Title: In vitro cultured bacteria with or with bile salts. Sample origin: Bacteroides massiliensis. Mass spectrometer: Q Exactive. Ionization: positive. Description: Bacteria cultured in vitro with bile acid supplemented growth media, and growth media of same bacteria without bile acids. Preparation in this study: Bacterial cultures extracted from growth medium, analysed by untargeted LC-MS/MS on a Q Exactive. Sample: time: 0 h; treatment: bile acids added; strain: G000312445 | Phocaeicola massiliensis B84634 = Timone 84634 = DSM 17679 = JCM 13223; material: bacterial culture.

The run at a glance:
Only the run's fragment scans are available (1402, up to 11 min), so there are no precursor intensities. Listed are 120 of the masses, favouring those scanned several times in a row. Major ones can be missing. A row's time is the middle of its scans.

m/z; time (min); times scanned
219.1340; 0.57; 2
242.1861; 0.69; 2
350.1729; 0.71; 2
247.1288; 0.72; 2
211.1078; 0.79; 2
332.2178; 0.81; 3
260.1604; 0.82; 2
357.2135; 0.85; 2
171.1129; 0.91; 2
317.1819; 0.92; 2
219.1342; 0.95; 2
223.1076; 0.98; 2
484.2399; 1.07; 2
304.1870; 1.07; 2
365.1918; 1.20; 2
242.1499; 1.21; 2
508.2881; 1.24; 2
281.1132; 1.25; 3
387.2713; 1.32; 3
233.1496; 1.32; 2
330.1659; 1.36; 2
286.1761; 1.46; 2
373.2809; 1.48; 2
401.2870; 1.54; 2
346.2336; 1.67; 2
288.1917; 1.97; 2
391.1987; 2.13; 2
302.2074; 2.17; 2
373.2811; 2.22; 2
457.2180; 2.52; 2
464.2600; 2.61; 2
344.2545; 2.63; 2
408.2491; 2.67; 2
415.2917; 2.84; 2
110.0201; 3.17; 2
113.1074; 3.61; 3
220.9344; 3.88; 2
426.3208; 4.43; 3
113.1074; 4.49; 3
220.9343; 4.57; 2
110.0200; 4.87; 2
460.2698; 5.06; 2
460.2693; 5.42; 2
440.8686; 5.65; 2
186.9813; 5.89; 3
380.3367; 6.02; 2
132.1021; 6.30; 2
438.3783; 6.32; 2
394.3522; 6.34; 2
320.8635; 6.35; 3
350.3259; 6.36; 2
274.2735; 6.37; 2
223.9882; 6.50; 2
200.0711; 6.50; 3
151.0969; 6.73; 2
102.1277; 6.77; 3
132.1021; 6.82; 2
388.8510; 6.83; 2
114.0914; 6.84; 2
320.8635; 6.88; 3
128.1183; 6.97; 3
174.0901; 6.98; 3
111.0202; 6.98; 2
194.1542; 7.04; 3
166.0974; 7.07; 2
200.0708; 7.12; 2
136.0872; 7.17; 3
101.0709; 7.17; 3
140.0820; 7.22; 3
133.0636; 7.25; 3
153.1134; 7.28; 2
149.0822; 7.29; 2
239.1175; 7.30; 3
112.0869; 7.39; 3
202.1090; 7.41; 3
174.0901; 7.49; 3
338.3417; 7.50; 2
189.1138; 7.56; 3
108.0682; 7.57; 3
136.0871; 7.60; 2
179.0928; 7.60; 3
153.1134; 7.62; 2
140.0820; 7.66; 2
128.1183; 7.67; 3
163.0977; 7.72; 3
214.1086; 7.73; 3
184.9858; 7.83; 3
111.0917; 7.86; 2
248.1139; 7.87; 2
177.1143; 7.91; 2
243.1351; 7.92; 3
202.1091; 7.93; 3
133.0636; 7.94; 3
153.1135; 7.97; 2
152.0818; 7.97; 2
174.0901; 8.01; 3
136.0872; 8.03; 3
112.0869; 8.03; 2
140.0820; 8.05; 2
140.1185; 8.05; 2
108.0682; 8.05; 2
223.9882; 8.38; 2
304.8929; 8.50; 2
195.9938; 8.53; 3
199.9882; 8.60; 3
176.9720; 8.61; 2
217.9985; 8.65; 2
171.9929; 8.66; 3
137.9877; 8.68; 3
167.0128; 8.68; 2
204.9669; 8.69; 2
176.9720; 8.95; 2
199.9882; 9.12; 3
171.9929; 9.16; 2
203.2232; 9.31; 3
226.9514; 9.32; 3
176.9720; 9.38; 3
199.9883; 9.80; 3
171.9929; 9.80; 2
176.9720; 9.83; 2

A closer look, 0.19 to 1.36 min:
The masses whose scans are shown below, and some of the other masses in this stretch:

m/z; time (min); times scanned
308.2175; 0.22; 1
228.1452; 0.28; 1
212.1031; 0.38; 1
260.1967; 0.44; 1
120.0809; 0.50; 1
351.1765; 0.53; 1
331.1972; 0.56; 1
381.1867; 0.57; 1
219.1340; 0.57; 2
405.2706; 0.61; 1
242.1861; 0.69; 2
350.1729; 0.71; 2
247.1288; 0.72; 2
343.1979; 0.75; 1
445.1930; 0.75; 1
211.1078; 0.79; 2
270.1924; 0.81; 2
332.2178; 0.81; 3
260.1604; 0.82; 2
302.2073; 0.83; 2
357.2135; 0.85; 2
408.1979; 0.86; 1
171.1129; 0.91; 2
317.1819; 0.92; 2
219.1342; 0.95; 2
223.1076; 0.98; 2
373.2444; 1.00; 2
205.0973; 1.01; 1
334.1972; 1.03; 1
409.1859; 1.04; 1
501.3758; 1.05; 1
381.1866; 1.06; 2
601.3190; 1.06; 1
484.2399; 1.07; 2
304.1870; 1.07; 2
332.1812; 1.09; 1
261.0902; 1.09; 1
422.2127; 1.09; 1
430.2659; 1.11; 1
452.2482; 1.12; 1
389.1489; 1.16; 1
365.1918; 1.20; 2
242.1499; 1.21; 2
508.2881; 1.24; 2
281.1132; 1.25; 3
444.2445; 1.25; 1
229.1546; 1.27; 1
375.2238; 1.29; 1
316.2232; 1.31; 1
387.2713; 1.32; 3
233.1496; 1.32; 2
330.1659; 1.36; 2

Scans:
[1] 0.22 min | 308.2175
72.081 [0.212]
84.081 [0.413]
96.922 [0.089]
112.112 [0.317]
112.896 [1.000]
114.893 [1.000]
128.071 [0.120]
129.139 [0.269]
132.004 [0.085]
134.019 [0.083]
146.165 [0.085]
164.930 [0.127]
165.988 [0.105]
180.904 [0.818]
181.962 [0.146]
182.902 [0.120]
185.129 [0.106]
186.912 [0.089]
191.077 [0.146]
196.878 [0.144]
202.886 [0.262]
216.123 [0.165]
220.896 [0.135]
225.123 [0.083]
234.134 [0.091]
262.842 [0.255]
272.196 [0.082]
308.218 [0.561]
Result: Ion formula probably C13H30N3O5+. This spectrum alone may not be enough to confirm it. Much of the strong signal is not assigned to this ion.

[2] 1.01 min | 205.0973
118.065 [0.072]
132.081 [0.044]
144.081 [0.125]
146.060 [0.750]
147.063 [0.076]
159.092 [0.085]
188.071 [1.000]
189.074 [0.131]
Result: Level 2: Tryptophan | C11H12N2O2 | [M+H]+ | NC(Cc1c[nH]c2ccccc12)C(=O)O Ambiguous: O=C(O)CNCc1c[nH]c2ccccc12 fits too.
Fragment ions: 188.071 C11H10NO2+ (loss of NH3) | 159.092 C10H11N2+ (loss of CH2O2) | 146.060 C9H8NO+ (loss of C2H5NO) | 144.081 C10H10N+ (loss of CH3NO2) | 132.081 C9H10N+ (loss of C2H3NO2) | 118.065 C8H8N+ (loss of C3H5NO2)

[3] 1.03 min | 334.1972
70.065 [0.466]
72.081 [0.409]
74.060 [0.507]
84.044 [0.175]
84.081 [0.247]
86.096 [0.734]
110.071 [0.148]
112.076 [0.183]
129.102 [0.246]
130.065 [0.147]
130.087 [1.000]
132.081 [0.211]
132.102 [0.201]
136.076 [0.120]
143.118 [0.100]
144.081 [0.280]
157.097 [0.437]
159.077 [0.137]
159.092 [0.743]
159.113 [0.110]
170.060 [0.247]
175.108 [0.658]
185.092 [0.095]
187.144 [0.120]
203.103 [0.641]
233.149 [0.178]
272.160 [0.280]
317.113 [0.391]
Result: Ion formula C14H28N3O6+; adduct and structure open.
Fragment ions: 272.160 C12H22N3O4+ (loss of C2H6O2) | 233.149 C10H21N2O4+ | 203.103 C8H15N2O4+ | 187.144 C9H19N2O2+ | 185.092 C8H13N2O3+ | 175.108 C7H15N2O3+ | 170.060 C11H8NO+ | 159.113 C7H15N2O2+ | 159.092 C10H11N2+ | 159.077 C6H11N2O3+ | 157.097 C7H13N2O2+ | 144.081 C10H10N+ | 143.118 C7H15N2O+ | 136.076 C8H10NO+ | 132.102 C6H14NO2+ | 132.081 C9H10N+ | 130.087 C6H12NO2+ | 130.065 C9H8N+ | 129.102 C6H13N2O+ | 112.076 C6H10NO+ | 110.071 C5H8N3+ | 86.096 C5H12N+ | 84.081 C5H10N+ | 84.044 C4H6NO+ | 74.060 C3H8NO+ | 72.081 C4H10N+ | 70.065 C4H8N+

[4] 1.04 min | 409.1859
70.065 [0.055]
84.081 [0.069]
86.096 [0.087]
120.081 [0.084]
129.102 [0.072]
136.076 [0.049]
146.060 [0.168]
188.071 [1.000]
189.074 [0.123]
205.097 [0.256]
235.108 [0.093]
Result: Appears at about the same time as scan 2, and the two masses fit one molecule, C11H12N2O2, as [M+H]+ there and [2M+H]+ here. So this ion is probably C22H25N4O4+.
Fragment ions: 235.108 C12H15N2O3+ | 205.097 C11H13N2O2+ | 188.071 C11H10NO2+ | 146.060 C9H8NO+ | 136.076 C8H10NO+ | 129.102 C6H13N2O+ | 120.081 C8H10N+ | 86.096 C5H12N+ | 84.081 C5H10N+ | 70.065 C4H8N+
Ranked candidates for C22H24N4O4 [M+H]+: NCC(=O)NC(Cc1ccccc1)C(=O)NC(Cc1c[nH]c2ccccc12)C(=O)O (0.33) | NC(Cc1ccccc1)C(=O)NCC(=O)NC(Cc1c[nH]c2ccccc12)C(=O)O (0.09) | other (0.58)

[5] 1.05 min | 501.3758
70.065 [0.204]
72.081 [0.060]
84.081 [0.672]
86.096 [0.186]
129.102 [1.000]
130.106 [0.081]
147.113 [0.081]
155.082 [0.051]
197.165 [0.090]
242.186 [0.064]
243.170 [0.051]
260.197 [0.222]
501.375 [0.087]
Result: Ion formula C24H49N6O5+; adduct and structure open. Class: Polypeptides.
Fragment ions: 501.375 C24H49N6O5+ precursor | 260.197 C12H26N3O3+ | 243.170 C12H23N2O3+ | 242.186 C12H24N3O2+ | 197.165 C11H21N2O+ | 155.082 C7H11N2O2+ | 147.113 C6H15N2O2+ | 129.102 C6H13N2O+ | 86.096 C5H12N+ | 84.081 C5H10N+ | 72.081 C4H10N+ | 70.065 C4H8N+

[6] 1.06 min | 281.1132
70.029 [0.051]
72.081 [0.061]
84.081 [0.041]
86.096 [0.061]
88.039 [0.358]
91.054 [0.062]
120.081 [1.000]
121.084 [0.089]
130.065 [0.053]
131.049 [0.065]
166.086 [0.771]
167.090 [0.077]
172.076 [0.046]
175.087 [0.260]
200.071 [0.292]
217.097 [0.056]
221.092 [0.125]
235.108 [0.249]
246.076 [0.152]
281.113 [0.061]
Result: [M+H]+, C13H16N2O5, NC(CC(=O)O)C(=O)NC(Cc1ccccc1)C(=O)O, Asp-Phe [level 2]. Class: Carboxylic acids and derivatives.
Fragment ions: 281.113 C13H17N2O5+ precursor | 246.076 C13H12NO4+ (loss of H2O + NH3) | 235.108 C12H15N2O3+ (loss of CH2O2) | 221.092 C11H13N2O3+ (piece *C(N)C(=O)NC(Cc1ccccc1)C(=O)O) | 217.097 C12H13N2O2+ (loss of CH2O2 + H2O) | 200.071 C12H10NO2+ | 175.087 C10H11N2O+ | 172.076 C11H10NO+ | 166.086 C9H12NO2+ (piece *NC(Cc1ccccc1)C(=O)O) | 131.049 C9H7O+ | 130.065 C9H8N+ | 120.081 C8H10N+ phenylalanine immonium | 91.054 C7H7+ benzyl/tropylium | 88.039 C3H6NO2+ | 70.029 C3H4NO+

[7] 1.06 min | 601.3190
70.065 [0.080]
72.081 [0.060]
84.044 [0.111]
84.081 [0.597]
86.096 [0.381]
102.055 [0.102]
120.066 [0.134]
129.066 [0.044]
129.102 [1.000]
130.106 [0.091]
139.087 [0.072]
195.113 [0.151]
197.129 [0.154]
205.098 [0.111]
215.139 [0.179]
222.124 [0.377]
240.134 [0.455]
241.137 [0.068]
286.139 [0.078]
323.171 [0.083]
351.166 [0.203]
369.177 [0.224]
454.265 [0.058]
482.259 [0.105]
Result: Likely formula C26H44N6O10 ([M+H]+, ion C26H45N6O10+). Class: Polypeptides.
Fragment ions: 286.139 C12H20N3O5+ | 240.134 C11H18N3O3+ | 222.124 C11H16N3O2+ | 215.139 C10H19N2O3+ | 205.098 C11H13N2O2+ | 197.129 C10H17N2O2+ | 195.113 C10H15N2O2+ | 139.087 C7H11N2O+ | 129.102 C6H13N2O+ | 129.066 C5H9N2O2+ | 120.066 C4H10NO3+ | 102.055 C4H8NO2+ | 86.096 C5H12N+ | 84.081 C5H10N+ | 84.044 C4H6NO+ | 72.081 C4H10N+ | 70.065 C4H8N+
Ranked candidates for C26H44N6O10 [M+H]+: CCC(C)C(NC(=O)C(CCC(=O)O)NC(=O)C(CCCCN)NC(=O)C1CCC(=O)N1)C(=O)NC(C(=O)O)C(C)O (in silico) (0.12) | other (0.88)

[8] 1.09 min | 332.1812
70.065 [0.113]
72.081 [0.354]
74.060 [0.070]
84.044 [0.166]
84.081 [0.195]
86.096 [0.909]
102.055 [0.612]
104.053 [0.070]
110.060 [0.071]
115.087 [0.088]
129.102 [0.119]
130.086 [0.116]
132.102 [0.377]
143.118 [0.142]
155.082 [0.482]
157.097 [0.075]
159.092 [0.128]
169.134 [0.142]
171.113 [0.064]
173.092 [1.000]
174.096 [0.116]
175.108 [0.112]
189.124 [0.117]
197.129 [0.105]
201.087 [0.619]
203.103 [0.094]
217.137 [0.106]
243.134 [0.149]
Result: Likely formula C14H25N3O6 ([M+H]+, ion C14H26N3O6+).
Fragment ions: 243.134 C11H19N2O4+ (loss of C3H7NO2) | 203.103 C8H15N2O4+ | 201.087 C8H13N2O4+ | 197.129 C10H17N2O2+ | 189.124 C8H17N2O3+ | 175.108 C7H15N2O3+ | 173.092 C7H13N2O3+ | 171.113 C8H15N2O2+ | 169.134 C9H17N2O+ | 159.092 C10H11N2+ | 157.097 C7H13N2O2+ | 155.082 C7H11N2O2+ | 143.118 C7H15N2O+ | 132.102 C6H14NO2+ | 130.086 C6H12NO2+ | 129.102 C6H13N2O+ | 115.087 C5H11N2O+ | 110.060 C6H8NO+ | 102.055 C4H8NO2+ | 86.096 C5H12N+ | 84.081 C5H10N+ | 84.044 C4H6NO+ | 74.060 C3H8NO+ | 72.081 C4H10N+ | 70.065 C4H8N+

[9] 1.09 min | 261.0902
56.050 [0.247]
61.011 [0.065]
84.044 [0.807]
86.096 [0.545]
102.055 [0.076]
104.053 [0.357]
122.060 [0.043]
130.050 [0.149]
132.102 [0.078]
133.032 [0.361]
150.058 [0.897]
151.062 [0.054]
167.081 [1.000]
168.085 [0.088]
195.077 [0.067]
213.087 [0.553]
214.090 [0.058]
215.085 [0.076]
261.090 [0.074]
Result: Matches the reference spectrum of PyroGlu-Met. Formula C10H16N2O4S, ion [M+H]+, structure CSCCC(NC(=O)C1CCC(=O)N1)C(=O)O.
Fragment ions: 261.090 C10H17N2O4S+ precursor | 215.085 C9H15N2O2S+ (loss of CH2O2) | 213.087 C9H13N2O4+ (loss of CH4S) | 195.077 C9H11N2O3+ | 167.081 C8H11N2O2+ (loss of C2H6O2S) | 150.058 C5H12NO2S+ (piece *NC(CCSC)C(=O)O) | 133.032 C5H9O2S+ (piece *C(CCSC)C(=O)O) | 132.102 C6H14NO2+ | 130.050 C5H8NO3+ | 122.060 C7H8NO+ | 104.053 C4H10NS+ | 102.055 C4H8NO2+ | 86.096 C5H12N+ | 84.044 C4H6NO+ (piece *C1CCC(=O)N1)

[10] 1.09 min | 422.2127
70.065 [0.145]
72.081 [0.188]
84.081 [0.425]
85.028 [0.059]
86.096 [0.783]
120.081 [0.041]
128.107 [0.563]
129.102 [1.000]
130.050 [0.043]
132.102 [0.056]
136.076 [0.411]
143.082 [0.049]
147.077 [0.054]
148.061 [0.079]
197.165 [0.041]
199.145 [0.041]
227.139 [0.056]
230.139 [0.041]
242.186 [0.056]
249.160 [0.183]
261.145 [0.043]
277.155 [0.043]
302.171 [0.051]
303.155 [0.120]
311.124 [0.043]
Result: Ion formula C17H32N3O9+; adduct and structure open. This ion alone may not settle the call.
Fragment ions: 311.124 C14H19N2O6+ | 303.155 C13H23N2O6+ | 302.171 C13H24N3O5+ | 277.155 C15H21N2O3+ | 261.145 C11H21N2O5+ | 249.160 C14H21N2O2+ | 242.186 C12H24N3O2+ | 230.139 C11H20NO4+ | 227.139 C11H19N2O3+ | 199.145 C10H19N2O2+ | 197.165 C11H21N2O+ | 148.061 C5H10NO4+ | 147.077 C5H11N2O3+ | 143.082 C6H11N2O2+ | 136.076 C8H10NO+ | 132.102 C6H14NO2+ | 130.050 C5H8NO3+ | 129.102 C6H13N2O+ | 128.107 C7H14NO+ | 120.081 C8H10N+ | 86.096 C5H12N+ | 85.028 C4H5O2+ | 84.081 C5H10N+ | 72.081 C4H10N+ | 70.065 C4H8N+

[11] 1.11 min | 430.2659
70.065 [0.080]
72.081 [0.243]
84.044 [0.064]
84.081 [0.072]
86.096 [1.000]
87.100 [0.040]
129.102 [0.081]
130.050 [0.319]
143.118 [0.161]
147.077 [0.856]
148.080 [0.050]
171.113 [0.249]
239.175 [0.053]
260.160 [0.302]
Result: Likely formula C19H35N5O6 ([M+H]+, ion C19H36N5O6+).
Fragment ions: 260.160 C11H22N3O4+ | 239.175 C13H23N2O2+ | 171.113 C8H15N2O2+ | 147.077 C5H11N2O3+ | 143.118 C7H15N2O+ | 130.050 C5H8NO3+ | 129.102 C6H13N2O+ | 86.096 C5H12N+ | 84.081 C5H10N+ | 84.044 C4H6NO+ | 72.081 C4H10N+ | 70.065 C4H8N+

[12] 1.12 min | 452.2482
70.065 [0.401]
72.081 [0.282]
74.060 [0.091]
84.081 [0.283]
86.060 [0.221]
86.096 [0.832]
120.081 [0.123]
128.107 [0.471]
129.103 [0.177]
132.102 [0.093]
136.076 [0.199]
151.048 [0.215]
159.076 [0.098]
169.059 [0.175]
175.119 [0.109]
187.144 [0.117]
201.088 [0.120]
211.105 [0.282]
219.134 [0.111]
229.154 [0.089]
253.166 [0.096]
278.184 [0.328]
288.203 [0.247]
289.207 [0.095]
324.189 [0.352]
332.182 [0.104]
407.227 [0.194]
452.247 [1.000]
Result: Comes out with scan 11, and together they fit one molecule, C19H35N5O6, as [M+H]+ there and [M+Na]+ here. The ion is then C19H35N5NaO6+.
Fragment ions: 452.247 C19H35N5NaO6+ precursor | 407.227 C18H32N4NaO5+ (loss of CH3NO) | 332.182 C14H26N3O6+ | 324.189 C14H27N3NaO4+ | 288.203 C12H26N5O3+ | 278.184 C13H25N3NaO2+ | 229.154 C11H21N2O3+ | 219.134 C9H19N2O4+ | 211.105 C8H16N2NaO3+ | 201.088 C8H13N2O4+ | 187.144 C9H19N2O2+ | 175.119 C6H15N4O2+ | 169.059 C5H10N2NaO3+ | 159.076 C6H11N2O3+ | 151.048 C5H8N2NaO2+ | 136.076 C8H10NO+ | 132.102 C6H14NO2+ | 129.103 C6H13N2O+ | 128.107 C7H14NO+ | 120.081 C8H10N+ | 86.096 C5H12N+ | 86.060 C4H8NO+ | 84.081 C5H10N+ | 74.060 C3H8NO+ | 72.081 C4H10N+ | 70.065 C4H8N+

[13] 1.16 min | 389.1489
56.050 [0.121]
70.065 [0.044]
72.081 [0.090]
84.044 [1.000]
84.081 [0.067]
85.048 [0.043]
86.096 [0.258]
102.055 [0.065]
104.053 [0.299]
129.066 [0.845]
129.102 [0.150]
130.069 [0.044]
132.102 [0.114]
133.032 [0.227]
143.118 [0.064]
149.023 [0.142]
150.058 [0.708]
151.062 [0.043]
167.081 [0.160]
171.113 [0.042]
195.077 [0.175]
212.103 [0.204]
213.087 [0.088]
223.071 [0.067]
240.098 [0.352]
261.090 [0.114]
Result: Likely formula C15H24N4O6S ([M+H]+, ion C15H25N4O6S+).
Fragment ions: 261.090 C10H17N2O4S+ | 240.098 C10H14N3O4+ | 223.071 C10H11N2O4+ | 213.087 C9H13N2O4+ | 212.103 C9H14N3O3+ | 195.077 C9H11N2O3+ | 171.113 C8H15N2O2+ | 167.081 C8H11N2O2+ | 150.058 C5H12NO2S+ | 149.023 C8H5O3+ | 143.118 C7H15N2O+ | 133.032 C5H9O2S+ | 132.102 C6H14NO2+ | 129.102 C6H13N2O+ | 129.066 C5H9N2O2+ | 104.053 C4H10NS+ | 102.055 C4H8NO2+ | 86.096 C5H12N+ | 84.081 C5H10N+ | 84.044 C4H6NO+ | 72.081 C4H10N+ | 70.065 C4H8N+ | 56.050 C3H6N+
Ranked candidates for C15H24N4O6S [M+H]+: CSCCC(NC(=O)C(CCC(N)=O)NC(=O)C1CCC(=O)N1)C(=O)O (in silico) (0.21) | other (0.79)

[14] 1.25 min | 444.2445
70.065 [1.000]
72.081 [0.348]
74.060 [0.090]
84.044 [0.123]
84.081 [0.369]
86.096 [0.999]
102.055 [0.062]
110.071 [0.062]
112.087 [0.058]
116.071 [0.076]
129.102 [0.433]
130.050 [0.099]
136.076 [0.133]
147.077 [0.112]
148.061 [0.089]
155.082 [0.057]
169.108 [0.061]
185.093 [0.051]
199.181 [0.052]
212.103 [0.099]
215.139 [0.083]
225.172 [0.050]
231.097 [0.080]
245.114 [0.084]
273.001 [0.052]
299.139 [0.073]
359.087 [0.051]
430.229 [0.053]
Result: Likely formula C19H33N5O7 ([M+H]+, ion C19H34N5O7+).
Fragment ions: 430.229 C18H32N5O7+ (loss of CH2) | 299.139 C17H19N2O3+ | 245.114 C10H17N2O5+ | 231.097 C9H15N2O5+ | 225.172 C11H21N4O+ | 215.139 C10H19N2O3+ | 212.103 C9H14N3O3+ | 199.181 C11H23N2O+ | 185.093 C8H13N2O3+ | 169.108 C7H13N4O+ | 155.082 C7H11N2O2+ | 148.061 C5H10NO4+ | 147.077 C5H11N2O3+ | 136.076 C8H10NO+ | 130.050 C5H8NO3+ | 129.102 C6H13N2O+ | 116.071 C5H10NO2+ | 112.087 C5H10N3+ | 110.071 C5H8N3+ | 102.055 C4H8NO2+ | 86.096 C5H12N+ | 84.081 C5H10N+ | 84.044 C4H6NO+ | 74.060 C3H8NO+ | 72.081 C4H10N+ | 70.065 C4H8N+

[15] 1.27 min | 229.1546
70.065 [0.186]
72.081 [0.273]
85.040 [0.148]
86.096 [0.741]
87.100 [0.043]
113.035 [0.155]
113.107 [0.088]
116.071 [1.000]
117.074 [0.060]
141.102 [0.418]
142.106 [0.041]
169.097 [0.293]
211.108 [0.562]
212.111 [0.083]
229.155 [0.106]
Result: Likely formula C11H20N2O3 ([M+H]+, ion C11H21N2O3+).
Fragment ions: 229.155 C11H21N2O3+ precursor | 169.097 C8H13N2O2+ (loss of C3H8O) | 141.102 C7H13N2O+ (loss of C4H8O2) | 116.071 C5H10NO2+ | 113.107 C6H13N2+ | 113.035 C4H5N2O2+ | 86.096 C5H12N+ | 85.040 C3H5N2O+ | 72.081 C4H10N+ | 70.065 C4H8N+

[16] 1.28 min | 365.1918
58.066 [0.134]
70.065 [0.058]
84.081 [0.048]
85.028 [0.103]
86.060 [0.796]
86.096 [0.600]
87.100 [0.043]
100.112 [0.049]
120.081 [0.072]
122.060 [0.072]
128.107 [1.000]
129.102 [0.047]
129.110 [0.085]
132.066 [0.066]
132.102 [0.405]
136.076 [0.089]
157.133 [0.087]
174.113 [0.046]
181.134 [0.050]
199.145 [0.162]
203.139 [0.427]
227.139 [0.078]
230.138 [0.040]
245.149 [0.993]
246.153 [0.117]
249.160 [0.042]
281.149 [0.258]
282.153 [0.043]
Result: Likely formula C15H28N2O8 ([M+H]+, ion C15H29N2O8+). Class: Carboxylic acids and derivatives.
Fragment ions: 281.149 C14H21N2O4+ | 249.160 C14H21N2O2+ | 245.149 C11H21N2O4+ | 230.138 C11H20NO4+ | 227.139 C11H19N2O3+ | 203.139 C9H19N2O3+ | 199.145 C10H19N2O2+ | 181.134 C10H17N2O+ | 174.113 C8H16NO3+ | 157.133 C8H17N2O+ | 136.076 C8H10NO+ | 132.102 C6H14NO2+ | 132.066 C5H10NO3+ | 129.102 C6H13N2O+ | 128.107 C7H14NO+ | 122.060 C7H8NO+ | 120.081 C8H10N+ | 100.112 C6H14N+ | 86.096 C5H12N+ | 86.060 C4H8NO+ | 85.028 C4H5O2+ | 84.081 C5H10N+ | 70.065 C4H8N+ | 58.066 C3H8N+

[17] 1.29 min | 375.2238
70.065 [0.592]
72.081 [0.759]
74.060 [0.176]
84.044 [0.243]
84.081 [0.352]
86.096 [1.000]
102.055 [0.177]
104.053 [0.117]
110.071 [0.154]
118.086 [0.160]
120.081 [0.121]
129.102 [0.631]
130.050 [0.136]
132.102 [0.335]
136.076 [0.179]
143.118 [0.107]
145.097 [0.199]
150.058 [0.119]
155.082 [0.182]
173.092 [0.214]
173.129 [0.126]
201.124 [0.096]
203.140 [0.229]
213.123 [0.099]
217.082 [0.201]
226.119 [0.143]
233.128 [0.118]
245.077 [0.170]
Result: Ion formula probably C16H31N4O6+.
Fragment ions: 245.077 C9H13N2O6+ | 233.128 C13H17N2O2+ | 226.119 C10H16N3O3+ | 217.082 C8H13N2O5+ | 213.123 C10H17N2O3+ | 203.140 C9H19N2O3+ | 201.124 C9H17N2O3+ | 173.129 C8H17N2O2+ | 173.092 C7H13N2O3+ | 155.082 C7H11N2O2+ | 145.097 C6H13N2O2+ | 143.118 C7H15N2O+ | 136.076 C8H10NO+ | 132.102 C6H14NO2+ | 130.050 C5H8NO3+ | 129.102 C6H13N2O+ | 120.081 C8H10N+ | 118.086 C5H12NO2+ | 110.071 C5H8N3+ | 102.055 C4H8NO2+ | 86.096 C5H12N+ | 84.081 C5H10N+ | 84.044 C4H6NO+ | 74.060 C3H8NO+ | 72.081 C4H10N+ | 70.065 C4H8N+

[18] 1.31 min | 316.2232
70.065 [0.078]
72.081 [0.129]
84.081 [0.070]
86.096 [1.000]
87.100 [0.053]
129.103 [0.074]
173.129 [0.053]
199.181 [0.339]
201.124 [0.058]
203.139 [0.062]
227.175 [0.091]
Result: Likely formula C15H29N3O4 ([M+H]+, ion C15H30N3O4+).
Fragment ions: 227.175 C12H23N2O2+ (loss of C3H7NO2) | 203.139 C9H19N2O3+ | 201.124 C9H17N2O3+ | 199.181 C11H23N2O+ | 173.129 C8H17N2O2+ | 129.103 C6H13N2O+ | 86.096 C5H12N+ | 84.081 C5H10N+ | 72.081 C4H10N+ | 70.065 C4H8N+

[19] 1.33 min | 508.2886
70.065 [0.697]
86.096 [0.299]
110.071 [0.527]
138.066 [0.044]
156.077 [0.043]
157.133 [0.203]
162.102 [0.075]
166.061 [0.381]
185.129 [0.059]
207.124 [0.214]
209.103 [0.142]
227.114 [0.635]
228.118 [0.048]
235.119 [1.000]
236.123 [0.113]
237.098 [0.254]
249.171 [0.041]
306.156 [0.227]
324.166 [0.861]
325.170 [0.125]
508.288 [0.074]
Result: Likely formula C23H37N7O6 ([M+H]+, ion C23H38N7O6+).
Fragment ions: 508.288 C23H38N7O6+ precursor | 324.166 C14H22N5O4+ | 306.156 C14H20N5O3+ | 249.171 C13H21N4O+ | 237.098 C10H13N4O3+ | 227.114 C9H15N4O3+ | 209.103 C9H13N4O2+ | 207.124 C10H15N4O+ | 185.129 C9H17N2O2+ | 166.061 C7H8N3O2+ | 162.102 C9H12N3+ | 157.133 C8H17N2O+ | 156.077 C6H10N3O2+ | 138.066 C6H8N3O+ | 110.071 C5H8N3+ | 86.096 C5H12N+ | 70.065 C4H8N+
Ranked candidates for C23H37N7O6 [M+H]+: CC(C)CC(NC(=O)C(C)N)C(=O)N1CCCC1C(=O)NC(Cc1c[nH]cn1)C(=O)NC(C)C(=O)O (0.28) | CCC(C)C(NC(=O)C(C)N)C(=O)N1CCCC1C(=O)NC(Cc1cnc[nH]1)C(=O)NC(C)C(=O)O (in silico) (0.08) | other (0.64)

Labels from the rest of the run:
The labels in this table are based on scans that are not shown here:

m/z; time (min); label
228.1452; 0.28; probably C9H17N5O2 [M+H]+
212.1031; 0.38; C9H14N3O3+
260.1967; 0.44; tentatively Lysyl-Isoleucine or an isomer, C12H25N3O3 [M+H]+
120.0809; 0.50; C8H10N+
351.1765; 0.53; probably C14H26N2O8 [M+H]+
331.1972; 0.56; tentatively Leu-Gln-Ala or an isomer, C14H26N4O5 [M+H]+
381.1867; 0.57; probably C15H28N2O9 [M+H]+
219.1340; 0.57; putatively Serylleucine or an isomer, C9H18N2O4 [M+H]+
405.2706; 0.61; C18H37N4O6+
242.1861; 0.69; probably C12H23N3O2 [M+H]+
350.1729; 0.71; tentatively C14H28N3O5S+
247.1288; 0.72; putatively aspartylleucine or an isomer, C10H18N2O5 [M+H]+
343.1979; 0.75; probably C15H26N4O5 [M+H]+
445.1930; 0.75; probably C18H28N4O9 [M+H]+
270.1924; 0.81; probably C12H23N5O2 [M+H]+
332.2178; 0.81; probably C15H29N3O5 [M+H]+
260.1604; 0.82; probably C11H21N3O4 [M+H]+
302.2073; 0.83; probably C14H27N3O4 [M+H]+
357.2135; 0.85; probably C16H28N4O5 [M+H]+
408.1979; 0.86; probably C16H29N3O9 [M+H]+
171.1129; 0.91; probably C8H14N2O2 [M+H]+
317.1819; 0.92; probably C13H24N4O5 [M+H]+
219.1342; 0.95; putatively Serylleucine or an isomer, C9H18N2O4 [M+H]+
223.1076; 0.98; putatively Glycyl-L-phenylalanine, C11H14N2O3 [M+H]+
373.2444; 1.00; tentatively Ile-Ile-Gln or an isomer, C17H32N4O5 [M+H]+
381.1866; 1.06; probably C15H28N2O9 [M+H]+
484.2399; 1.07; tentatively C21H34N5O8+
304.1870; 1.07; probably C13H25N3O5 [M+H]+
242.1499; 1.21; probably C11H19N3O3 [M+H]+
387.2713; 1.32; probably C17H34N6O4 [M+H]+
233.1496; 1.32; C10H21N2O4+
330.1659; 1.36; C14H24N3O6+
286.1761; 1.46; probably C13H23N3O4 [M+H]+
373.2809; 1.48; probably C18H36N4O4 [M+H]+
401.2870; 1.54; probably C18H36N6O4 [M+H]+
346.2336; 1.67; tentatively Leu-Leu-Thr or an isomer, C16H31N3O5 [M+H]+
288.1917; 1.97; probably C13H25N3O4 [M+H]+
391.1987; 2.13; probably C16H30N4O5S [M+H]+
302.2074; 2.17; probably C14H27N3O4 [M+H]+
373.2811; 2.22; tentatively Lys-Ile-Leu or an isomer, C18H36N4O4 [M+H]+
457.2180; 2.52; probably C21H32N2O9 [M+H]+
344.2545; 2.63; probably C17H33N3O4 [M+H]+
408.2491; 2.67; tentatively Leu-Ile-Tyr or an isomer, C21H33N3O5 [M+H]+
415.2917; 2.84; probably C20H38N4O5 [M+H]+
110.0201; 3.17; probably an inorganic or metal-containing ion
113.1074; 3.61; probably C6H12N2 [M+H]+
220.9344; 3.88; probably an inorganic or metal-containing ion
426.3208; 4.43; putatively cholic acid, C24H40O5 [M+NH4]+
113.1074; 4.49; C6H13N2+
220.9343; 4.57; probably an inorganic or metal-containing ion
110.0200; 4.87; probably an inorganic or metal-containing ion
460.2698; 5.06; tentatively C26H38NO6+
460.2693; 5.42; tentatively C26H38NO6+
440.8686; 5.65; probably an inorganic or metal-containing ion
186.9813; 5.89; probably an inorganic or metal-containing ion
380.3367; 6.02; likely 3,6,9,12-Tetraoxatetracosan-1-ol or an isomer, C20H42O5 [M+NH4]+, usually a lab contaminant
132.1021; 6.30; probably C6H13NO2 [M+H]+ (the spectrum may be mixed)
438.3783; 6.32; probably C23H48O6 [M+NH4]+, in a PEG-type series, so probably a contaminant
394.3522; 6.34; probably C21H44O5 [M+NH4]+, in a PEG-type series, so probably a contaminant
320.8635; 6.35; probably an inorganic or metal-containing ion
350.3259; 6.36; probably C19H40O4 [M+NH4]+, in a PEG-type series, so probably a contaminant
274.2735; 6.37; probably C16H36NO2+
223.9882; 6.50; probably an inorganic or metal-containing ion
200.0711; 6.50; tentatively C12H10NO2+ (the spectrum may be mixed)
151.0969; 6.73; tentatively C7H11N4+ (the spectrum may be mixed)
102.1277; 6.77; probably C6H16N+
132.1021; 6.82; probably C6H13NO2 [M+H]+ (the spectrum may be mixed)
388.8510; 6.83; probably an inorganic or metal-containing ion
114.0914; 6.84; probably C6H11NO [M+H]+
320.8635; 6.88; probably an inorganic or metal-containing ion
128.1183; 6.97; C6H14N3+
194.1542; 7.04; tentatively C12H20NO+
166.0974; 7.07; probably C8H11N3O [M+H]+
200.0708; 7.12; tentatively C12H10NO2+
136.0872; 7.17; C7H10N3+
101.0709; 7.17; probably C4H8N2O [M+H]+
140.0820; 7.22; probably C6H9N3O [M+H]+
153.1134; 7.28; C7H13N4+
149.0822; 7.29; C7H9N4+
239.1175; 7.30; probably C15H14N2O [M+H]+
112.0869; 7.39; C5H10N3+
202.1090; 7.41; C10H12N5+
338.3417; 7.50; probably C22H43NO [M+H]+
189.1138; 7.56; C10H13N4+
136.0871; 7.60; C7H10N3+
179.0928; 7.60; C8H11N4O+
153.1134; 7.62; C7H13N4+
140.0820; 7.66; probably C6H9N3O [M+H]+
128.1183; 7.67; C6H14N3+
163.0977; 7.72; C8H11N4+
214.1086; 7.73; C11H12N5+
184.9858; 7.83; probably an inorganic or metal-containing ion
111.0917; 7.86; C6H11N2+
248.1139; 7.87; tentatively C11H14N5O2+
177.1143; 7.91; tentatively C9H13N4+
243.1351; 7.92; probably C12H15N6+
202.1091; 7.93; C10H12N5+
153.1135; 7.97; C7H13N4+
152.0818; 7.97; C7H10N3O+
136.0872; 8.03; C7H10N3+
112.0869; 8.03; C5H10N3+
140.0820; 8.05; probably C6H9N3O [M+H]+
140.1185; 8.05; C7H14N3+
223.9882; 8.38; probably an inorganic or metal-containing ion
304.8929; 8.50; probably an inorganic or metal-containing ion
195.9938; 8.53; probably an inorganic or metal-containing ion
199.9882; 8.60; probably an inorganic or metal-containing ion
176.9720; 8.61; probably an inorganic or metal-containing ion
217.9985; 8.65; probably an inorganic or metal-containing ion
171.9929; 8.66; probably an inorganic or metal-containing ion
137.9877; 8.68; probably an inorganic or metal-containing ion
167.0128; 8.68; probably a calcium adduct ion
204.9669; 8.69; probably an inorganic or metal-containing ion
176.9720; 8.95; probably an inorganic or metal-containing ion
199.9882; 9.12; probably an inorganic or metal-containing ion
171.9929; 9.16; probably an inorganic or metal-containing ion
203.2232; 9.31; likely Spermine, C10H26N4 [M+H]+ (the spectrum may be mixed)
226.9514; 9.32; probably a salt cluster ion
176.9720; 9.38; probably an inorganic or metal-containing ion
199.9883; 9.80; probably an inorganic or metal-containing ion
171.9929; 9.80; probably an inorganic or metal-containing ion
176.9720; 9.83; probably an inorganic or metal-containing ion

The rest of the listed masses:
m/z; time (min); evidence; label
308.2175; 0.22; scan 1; tentatively C13H30N3O5+ (the spectrum may be mixed)
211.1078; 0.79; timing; probably [M+H-2H2O]+ of the molecule that gives 247.1288 (putatively aspartylleucine or an isomer)
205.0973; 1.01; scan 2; putatively Tryptophan or an isomer, C11H12N2O2 [M+H]+
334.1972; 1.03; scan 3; C14H28N3O6+
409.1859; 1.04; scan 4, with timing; probably [2M+H]+ of the molecule that gives 205.0973 (putatively Tryptophan or an isomer)
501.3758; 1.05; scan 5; C24H49N6O5+
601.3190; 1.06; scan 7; probably C26H44N6O10 [M+H]+
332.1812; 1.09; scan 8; probably C14H25N3O6 [M+H]+
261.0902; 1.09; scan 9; putatively PyroGlu-Met, C10H16N2O4S [M+H]+
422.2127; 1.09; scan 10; probably C17H32N3O9+
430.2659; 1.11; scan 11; probably C19H35N5O6 [M+H]+
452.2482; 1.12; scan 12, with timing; probably [M+Na]+ of the molecule that gives 430.2659 (C19H35N5O6)
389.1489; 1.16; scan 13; probably C15H24N4O6S [M+H]+
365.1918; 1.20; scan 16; probably C15H28N2O8 [M+H]+
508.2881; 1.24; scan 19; probably C23H37N7O6 [M+H]+
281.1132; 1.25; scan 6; putatively Asp-Phe, C13H16N2O5 [M+H]+
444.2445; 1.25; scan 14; probably C19H33N5O7 [M+H]+
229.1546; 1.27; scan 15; probably C11H20N2O3 [M+H]+
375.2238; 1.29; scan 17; tentatively C16H31N4O6+
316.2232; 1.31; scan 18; probably C15H29N3O4 [M+H]+
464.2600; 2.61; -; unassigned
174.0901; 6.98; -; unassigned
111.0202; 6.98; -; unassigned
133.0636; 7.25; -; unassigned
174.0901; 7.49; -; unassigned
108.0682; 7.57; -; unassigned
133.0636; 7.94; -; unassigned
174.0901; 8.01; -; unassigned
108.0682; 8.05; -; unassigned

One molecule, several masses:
- At 0.72 min, 2 masses probably come from one molecule, putatively aspartylleucine or an isomer (C10H18N2O5): 247.1288 [M+H]+ and 211.1078 [M+H-2H2O]+.
- At 1.01 min, 2 masses probably come from one molecule, putatively Tryptophan or an isomer (C11H12N2O2): 205.0973 [M+H]+ and 409.1859 [2M+H]+.
- At 1.11 min, 2 masses probably come from one molecule, C19H35N5O6: 430.2659 [M+H]+ and 452.2482 [M+Na]+.